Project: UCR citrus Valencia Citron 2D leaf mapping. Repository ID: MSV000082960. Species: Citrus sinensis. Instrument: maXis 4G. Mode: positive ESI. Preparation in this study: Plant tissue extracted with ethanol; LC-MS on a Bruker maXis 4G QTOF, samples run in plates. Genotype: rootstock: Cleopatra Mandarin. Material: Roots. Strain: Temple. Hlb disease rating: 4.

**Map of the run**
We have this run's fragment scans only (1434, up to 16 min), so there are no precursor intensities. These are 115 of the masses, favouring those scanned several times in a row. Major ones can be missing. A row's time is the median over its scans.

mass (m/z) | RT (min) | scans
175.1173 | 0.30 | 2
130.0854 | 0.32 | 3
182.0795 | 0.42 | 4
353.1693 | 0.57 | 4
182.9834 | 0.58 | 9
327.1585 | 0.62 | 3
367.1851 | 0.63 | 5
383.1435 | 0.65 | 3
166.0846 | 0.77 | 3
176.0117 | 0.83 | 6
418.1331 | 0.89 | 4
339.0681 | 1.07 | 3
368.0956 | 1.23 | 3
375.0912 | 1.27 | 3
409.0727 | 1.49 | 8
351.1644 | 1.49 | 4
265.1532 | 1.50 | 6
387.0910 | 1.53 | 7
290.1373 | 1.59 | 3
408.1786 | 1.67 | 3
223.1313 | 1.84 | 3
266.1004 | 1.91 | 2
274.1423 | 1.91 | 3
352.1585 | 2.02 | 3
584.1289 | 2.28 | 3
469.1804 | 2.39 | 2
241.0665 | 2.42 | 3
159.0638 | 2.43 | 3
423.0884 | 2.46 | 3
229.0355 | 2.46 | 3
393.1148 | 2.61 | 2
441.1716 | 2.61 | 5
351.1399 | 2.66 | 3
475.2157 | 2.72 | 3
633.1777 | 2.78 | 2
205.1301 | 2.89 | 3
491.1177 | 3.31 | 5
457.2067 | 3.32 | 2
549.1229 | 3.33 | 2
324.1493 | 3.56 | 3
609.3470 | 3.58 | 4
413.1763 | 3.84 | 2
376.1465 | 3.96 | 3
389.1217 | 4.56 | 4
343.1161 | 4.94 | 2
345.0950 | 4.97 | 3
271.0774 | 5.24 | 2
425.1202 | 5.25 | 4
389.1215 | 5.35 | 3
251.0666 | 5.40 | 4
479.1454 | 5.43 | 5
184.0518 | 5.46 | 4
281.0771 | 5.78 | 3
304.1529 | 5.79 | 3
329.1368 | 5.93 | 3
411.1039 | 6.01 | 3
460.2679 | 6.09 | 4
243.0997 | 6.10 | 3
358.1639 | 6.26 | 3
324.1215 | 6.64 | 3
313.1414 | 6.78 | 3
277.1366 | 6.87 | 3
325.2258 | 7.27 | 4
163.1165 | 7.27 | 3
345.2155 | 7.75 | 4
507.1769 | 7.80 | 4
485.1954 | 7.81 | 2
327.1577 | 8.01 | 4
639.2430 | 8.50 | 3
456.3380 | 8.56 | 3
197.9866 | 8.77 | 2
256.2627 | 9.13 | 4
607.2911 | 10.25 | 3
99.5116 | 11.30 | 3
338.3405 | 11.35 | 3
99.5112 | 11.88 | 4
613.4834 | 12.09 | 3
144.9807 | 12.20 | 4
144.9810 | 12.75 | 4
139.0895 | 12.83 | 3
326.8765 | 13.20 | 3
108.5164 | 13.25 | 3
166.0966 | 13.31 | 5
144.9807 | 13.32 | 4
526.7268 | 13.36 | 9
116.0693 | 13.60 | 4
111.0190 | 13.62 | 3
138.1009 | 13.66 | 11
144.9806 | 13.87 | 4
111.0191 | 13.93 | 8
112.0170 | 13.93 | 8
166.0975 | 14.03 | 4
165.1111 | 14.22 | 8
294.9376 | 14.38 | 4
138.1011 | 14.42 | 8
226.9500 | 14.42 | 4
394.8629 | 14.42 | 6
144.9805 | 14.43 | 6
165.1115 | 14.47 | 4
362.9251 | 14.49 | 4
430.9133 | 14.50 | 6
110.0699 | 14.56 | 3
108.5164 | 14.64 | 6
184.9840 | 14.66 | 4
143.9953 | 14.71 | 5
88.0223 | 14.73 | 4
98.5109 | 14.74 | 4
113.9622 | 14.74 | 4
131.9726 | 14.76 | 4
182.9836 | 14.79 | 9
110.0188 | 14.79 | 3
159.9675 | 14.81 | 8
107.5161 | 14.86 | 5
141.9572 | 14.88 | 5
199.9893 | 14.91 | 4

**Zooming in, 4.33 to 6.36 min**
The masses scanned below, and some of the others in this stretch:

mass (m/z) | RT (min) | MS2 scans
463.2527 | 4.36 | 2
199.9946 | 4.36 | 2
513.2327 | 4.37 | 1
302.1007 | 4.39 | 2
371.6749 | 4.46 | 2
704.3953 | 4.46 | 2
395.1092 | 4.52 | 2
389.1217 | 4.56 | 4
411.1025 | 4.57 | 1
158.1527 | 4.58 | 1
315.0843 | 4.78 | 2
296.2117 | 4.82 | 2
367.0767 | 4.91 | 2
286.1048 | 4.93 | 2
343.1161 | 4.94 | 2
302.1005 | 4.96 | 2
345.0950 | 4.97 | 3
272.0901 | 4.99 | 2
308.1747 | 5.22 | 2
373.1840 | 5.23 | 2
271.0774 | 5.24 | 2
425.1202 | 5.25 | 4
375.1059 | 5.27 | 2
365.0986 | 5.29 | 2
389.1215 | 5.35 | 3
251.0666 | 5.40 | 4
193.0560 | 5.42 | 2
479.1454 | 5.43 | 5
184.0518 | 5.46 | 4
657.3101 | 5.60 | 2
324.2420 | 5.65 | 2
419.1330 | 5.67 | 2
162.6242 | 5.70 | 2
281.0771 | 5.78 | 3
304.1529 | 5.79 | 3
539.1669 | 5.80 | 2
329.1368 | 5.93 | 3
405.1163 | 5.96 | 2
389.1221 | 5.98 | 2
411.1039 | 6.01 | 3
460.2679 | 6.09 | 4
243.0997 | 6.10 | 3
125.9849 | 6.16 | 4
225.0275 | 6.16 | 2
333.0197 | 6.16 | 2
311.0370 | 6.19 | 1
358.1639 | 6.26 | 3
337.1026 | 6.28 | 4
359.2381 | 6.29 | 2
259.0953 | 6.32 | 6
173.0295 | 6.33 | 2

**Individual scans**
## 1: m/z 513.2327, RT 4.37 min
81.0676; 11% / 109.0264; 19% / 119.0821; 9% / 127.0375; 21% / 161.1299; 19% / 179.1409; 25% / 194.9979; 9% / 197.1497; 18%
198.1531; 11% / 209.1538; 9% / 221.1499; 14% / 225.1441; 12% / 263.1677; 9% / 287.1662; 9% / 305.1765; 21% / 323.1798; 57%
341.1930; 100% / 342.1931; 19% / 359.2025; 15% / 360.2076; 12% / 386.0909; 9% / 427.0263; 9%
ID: No confident formula. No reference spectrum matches.

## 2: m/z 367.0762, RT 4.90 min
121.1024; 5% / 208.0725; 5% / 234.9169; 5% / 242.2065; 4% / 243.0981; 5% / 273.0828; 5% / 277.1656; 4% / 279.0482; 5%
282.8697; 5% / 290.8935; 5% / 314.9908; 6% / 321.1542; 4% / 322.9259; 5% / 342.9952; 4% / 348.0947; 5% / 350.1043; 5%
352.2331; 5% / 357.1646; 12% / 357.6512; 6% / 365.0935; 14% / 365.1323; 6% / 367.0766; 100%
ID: Best ion formula, uncertain: C18H16NaO7+. This ion alone may not settle the call.

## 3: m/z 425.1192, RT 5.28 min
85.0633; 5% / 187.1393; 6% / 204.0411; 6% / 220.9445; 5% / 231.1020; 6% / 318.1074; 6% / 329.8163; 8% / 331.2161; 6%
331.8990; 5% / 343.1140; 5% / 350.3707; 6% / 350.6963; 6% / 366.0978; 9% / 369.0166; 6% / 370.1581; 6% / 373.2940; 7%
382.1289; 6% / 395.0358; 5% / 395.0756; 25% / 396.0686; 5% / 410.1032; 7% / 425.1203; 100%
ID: Composition C21H22NaO8+; not identified further. This scan alone may not settle the call.

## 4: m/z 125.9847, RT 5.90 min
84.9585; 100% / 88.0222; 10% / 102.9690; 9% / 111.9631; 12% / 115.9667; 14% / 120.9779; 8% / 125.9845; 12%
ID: Likely inorganic or metal-containing ion. This scan alone may not settle the call. (p = 0.60)

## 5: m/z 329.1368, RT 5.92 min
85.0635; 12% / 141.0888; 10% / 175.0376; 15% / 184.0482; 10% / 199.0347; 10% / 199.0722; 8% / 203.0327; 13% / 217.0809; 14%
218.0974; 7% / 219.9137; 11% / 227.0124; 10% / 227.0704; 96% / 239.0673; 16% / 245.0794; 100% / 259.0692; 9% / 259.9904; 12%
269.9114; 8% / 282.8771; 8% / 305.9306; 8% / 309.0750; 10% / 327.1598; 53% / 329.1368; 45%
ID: Ion C19H21O5+, likely [M+H]+ of C19H20O5; structure open. This scan alone may not settle the call. (p = 0.74).
Peaks:
  m/z 329.1368 precursor
  m/z 245.0794 C14H13O4+ loss of C5H8O
  m/z 227.0704 C14H11O3+ loss of C5H10O2
  m/z 203.0327 C11H7O4+ loss of C8H14O
  m/z 175.0376 C10H7O3+ loss of C9H14O2
  m/z 85.0635 C5H9O+

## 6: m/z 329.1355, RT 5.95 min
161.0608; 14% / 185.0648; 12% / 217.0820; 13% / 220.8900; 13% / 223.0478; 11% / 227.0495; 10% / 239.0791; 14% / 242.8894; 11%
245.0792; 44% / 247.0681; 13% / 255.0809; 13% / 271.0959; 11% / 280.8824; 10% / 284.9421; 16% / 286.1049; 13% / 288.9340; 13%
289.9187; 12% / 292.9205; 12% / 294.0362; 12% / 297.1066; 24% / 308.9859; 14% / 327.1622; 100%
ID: Best ion formula, uncertain: C19H21O5+. This scan alone may not settle the call. Much of the strong signal is not assigned to this ion.

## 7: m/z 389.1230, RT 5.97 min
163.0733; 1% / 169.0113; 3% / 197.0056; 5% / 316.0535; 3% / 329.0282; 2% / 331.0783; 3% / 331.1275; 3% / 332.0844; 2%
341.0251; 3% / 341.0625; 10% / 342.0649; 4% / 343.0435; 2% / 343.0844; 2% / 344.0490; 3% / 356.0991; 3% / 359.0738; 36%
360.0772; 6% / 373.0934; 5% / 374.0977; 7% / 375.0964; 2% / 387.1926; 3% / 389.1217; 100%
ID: Ion C20H21O8+, likely [M+H]+ of C20H20O8; structure open. (p = 0.79). Class: Flavonoids. This scan alone may not settle the call.
Peaks:
  m/z 389.1217 precursor
  m/z 373.0934 C19H17O8+ loss of CH4
  m/z 359.0738 C18H15O8+ loss of C2H6
  m/z 341.0625 C18H13O7+
  m/z 331.0783 C17H15O7+ loss of C3H6O

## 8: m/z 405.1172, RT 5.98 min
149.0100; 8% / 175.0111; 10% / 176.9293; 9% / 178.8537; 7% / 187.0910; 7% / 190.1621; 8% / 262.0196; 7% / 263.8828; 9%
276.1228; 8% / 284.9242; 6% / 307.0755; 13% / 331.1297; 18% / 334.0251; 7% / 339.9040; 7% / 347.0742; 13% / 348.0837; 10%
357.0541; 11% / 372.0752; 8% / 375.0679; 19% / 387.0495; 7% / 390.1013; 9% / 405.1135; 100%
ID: Best ion formula, uncertain: C20H21O9+. This scan alone may not settle the call.

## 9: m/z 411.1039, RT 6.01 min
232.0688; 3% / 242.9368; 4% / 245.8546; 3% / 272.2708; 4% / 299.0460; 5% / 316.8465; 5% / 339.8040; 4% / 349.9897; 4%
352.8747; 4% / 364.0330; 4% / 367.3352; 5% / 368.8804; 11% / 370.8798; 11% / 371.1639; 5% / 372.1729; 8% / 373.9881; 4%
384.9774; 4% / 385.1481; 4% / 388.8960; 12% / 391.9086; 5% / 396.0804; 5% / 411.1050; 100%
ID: Appears at about the same time as scan 7, and the two masses fit one molecule, C20H20O8, as [M+H]+ there and [M+Na]+ here. That would make the ion C20H20NaO8+.

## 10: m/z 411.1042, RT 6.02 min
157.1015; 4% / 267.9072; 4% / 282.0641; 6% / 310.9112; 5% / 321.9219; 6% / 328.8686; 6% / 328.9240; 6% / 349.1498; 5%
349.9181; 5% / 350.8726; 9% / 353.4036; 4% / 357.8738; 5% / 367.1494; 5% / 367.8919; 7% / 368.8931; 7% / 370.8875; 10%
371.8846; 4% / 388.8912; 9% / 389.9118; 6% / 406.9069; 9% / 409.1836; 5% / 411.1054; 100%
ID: Elutes with scan 7, and together they fit one molecule, C20H20O8, as [M+H]+ there and [M+Na]+ here. So this ion is probably C20H20NaO8+.

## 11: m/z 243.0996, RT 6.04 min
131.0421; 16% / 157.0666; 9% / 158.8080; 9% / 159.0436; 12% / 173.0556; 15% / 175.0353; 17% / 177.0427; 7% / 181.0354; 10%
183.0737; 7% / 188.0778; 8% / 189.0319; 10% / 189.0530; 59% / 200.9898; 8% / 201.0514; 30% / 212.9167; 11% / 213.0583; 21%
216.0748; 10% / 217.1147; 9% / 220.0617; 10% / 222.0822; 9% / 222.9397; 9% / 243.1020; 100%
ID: Composition C15H15O3+; not identified further. This scan alone may not settle the call.

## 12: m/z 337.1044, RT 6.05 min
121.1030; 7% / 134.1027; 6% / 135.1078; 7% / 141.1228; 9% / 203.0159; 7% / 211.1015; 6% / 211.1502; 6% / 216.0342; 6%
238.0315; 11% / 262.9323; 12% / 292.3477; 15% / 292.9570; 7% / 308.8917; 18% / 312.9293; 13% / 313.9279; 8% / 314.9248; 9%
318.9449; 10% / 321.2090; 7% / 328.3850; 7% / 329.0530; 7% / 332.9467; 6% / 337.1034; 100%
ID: Composition C18H18NaO5+; not identified further. This ion alone may not settle the call.

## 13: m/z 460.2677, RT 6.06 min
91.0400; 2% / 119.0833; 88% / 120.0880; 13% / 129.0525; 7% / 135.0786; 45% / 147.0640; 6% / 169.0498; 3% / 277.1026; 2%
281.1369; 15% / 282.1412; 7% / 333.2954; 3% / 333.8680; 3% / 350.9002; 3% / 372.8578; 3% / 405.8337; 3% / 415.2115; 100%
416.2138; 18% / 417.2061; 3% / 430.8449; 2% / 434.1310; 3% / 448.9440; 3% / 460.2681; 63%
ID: Losses from the precursor: C2H7N to 415.2115. Candidate ion formulas, none certain: C24H39NNaO6+ 0.11. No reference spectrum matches.

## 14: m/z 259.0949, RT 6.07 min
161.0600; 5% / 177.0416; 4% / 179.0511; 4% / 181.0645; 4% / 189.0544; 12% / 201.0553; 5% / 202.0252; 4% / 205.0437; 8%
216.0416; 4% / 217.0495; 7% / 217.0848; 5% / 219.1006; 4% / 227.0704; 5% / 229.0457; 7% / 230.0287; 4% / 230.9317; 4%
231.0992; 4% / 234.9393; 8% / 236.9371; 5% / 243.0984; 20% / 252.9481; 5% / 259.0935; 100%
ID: Losses from the precursor: CO to 231.0992, C2H2O to 217.0848. No confident formula. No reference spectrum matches.

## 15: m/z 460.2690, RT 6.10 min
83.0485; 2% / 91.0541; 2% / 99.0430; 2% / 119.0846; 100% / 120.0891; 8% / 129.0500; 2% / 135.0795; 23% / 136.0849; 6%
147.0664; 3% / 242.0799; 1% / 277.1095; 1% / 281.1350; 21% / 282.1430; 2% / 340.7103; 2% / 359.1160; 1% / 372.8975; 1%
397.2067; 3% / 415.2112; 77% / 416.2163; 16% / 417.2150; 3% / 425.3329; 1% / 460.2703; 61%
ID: Best ion formula, uncertain: C26H38NO6+. (p = 0.59).
Peaks:
  m/z 460.2703 precursor
  m/z 415.2112 C24H31O6+ loss of C2H7N
  m/z 135.0795 C9H11O+
  m/z 119.0846 C9H11+

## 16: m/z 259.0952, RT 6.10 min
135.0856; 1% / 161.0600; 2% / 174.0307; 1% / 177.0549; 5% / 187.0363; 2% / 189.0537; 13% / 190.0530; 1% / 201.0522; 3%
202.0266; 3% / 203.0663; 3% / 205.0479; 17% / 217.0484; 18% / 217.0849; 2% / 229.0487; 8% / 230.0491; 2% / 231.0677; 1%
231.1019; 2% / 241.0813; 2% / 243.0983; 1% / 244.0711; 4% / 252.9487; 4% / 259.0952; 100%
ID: Ion C15H15O4+, likely [M+H]+ of C15H14O4; structure open. (p = 0.74).
Peaks:
  m/z 259.0952 precursor
  m/z 231.1019 C14H15O3+ loss of CO
  m/z 229.0487 C13H9O4+ loss of C2H6
  m/z 217.0849 C13H13O3+ loss of C2H2O
  m/z 217.0484 C12H9O4+ loss of C3H6
  m/z 205.0479 C11H9O4+ loss of C4H6
  m/z 189.0537 C11H9O3+ loss of C4H6O
  m/z 177.0549 C10H9O3+ loss of C5H6O
  m/z 161.0600 C10H9O2+ loss of C5H6O2

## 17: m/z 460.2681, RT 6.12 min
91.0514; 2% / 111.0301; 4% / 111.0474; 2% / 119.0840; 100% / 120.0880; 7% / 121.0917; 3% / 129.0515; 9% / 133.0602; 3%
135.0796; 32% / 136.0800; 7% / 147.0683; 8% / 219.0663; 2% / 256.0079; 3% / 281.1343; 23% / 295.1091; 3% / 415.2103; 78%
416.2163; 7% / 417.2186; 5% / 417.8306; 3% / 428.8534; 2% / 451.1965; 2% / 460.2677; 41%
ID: Best ion formula, uncertain: C26H38NO6+. (p = 0.59).
Peaks:
  m/z 460.2677 precursor
  m/z 415.2103 C24H31O6+ loss of C2H7N
  m/z 135.0796 C9H11O+
  m/z 119.0840 C9H11+

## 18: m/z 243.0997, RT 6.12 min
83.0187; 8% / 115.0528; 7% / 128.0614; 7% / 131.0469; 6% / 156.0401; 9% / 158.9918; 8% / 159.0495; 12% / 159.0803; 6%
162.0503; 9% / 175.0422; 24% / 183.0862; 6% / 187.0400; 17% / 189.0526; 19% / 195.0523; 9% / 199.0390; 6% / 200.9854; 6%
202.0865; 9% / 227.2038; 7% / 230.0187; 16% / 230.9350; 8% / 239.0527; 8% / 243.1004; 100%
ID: Composition C15H15O3+; not identified further. This scan alone may not settle the call.

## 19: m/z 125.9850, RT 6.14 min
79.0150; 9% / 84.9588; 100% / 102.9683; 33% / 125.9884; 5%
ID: Probably not a sample metabolite as such: calcium adduct ion, CaC3H4NO2+. This scan alone may not settle the call. (p = 0.87)

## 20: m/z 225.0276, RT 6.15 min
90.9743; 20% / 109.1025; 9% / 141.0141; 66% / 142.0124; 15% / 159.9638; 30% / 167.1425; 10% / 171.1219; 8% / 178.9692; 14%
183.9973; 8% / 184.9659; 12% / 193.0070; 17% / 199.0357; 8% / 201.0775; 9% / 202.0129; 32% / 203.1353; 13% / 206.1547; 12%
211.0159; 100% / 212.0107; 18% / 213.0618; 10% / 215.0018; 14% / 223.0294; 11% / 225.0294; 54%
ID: No confident formula. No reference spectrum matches.

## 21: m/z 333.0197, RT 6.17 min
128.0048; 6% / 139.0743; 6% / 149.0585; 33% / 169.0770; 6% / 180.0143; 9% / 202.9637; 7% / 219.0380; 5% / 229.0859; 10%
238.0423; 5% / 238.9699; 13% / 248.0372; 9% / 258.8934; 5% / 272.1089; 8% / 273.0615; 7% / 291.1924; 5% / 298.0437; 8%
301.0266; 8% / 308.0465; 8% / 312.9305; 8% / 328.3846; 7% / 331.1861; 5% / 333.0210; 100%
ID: Best ion formula, uncertain: C14H9ClF2N2NaO2+. This scan alone may not settle the call.

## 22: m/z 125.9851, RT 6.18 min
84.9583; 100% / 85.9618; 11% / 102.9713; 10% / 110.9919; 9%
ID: Probably not a sample metabolite as such: calcium adduct ion, CaC3H4NO2+. This scan alone may not settle the call. (p = 0.88)

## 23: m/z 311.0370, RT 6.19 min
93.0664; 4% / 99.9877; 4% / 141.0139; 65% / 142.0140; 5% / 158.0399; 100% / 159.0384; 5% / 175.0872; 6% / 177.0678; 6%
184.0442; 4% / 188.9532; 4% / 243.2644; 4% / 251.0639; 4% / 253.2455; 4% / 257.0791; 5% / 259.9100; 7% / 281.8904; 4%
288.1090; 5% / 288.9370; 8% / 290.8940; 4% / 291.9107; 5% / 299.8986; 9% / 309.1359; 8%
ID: [M+H]+ of C14H9ClF2N2O2; best candidate, uncertain: Diflubenzuron, O=C(NC(=O)c1c(F)cccc1F)Nc1ccc(Cl)cc1. (p = 0.57). Class: Benzene and substituted derivatives. This scan alone may not settle the call.
Peaks:
  m/z 251.0639 C12H9F2N2O2+ loss of C2HCl
Ranked candidates for C14H9ClF2N2O2 [M+H]+:
  Diflubenzuron, O=C(NC(=O)c1c(F)cccc1F)Nc1ccc(Cl)cc1 (57%)
  N-[(4-chlorophenyl)carbamoyl]-2,4-difluorobenzamide, O=C(NC(=O)c1ccc(F)cc1F)Nc1ccc(Cl)cc1 (5%)
  none of these (38%)

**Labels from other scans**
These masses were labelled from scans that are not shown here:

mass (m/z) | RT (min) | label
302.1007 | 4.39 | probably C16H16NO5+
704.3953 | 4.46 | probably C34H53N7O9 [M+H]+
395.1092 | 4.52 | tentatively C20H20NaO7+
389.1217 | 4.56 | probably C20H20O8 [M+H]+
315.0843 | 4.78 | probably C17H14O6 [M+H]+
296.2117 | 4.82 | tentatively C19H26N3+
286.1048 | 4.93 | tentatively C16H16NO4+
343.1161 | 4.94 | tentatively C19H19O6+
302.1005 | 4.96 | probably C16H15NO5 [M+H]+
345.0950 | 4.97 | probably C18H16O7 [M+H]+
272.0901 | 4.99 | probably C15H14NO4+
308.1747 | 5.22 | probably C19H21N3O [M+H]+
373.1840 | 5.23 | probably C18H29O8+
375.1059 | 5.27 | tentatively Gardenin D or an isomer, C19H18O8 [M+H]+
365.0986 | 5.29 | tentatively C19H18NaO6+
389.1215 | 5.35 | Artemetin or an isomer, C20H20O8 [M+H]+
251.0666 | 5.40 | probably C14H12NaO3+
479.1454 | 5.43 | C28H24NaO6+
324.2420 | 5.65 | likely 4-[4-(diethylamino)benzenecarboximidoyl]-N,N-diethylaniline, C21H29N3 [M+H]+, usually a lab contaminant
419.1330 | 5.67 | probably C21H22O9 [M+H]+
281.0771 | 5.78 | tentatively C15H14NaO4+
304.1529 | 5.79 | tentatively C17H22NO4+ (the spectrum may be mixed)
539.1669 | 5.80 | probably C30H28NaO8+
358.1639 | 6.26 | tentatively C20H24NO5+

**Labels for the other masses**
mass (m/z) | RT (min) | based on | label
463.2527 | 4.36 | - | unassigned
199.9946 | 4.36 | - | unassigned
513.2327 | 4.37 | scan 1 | unassigned
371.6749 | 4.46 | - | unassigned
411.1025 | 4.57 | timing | probably [M+Na]+ of the molecule that gives 389.1217 (C20H20O8)
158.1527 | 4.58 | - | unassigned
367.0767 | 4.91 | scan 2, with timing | probably [M+Na]+ of the molecule that gives 345.0950 (C18H16O7)
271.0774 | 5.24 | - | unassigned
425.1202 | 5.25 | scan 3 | probably C21H22NaO8+
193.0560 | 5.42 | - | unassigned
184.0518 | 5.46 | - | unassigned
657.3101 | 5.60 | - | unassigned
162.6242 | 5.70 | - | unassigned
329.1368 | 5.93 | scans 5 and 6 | probably C19H20O5 [M+H]+
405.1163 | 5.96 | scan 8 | tentatively C20H21O9+
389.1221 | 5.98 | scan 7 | probably C20H20O8 [M+H]+
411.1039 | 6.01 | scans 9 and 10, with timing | probably [M+Na]+ of the molecule that gives 389.1221 (C20H20O8)
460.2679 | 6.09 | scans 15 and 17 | tentatively C26H38NO6+
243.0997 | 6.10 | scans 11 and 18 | probably C15H15O3+
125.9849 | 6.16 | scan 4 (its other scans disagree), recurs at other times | probably an inorganic or metal-containing ion (perhaps background, or a peak's tail)
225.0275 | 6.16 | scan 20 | unassigned
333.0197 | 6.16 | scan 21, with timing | probably [M+Na]+ of the molecule that gives 311.0370 (tentatively Diflubenzuron)
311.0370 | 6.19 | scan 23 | tentatively Diflubenzuron, C14H9ClF2N2O2 [M+H]+
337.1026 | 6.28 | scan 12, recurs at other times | probably C18H18NaO5+ (perhaps background, or a peak's tail)
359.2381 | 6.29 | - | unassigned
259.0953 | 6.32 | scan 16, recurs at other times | probably C15H14O4 [M+H]+ (perhaps background, or a peak's tail)
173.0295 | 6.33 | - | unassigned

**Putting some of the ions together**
- At 4.56 min, 2 masses probably come from one molecule, C20H20O8: 389.1217 [M+H]+ and 411.1025 [M+Na]+.
- At 4.97 min, 2 masses probably come from one molecule, C18H16O7: 345.0950 [M+H]+ and 367.0767 [M+Na]+.
- At 5.98 min, 2 masses probably come from one molecule, C20H20O8: 389.1221 [M+H]+ and 411.1039 [M+Na]+.
- At 6.19 min, 2 masses probably come from one molecule, tentatively Diflubenzuron (C14H9ClF2N2O2): 311.0370 [M+H]+ and 333.0197 [M+Na]+.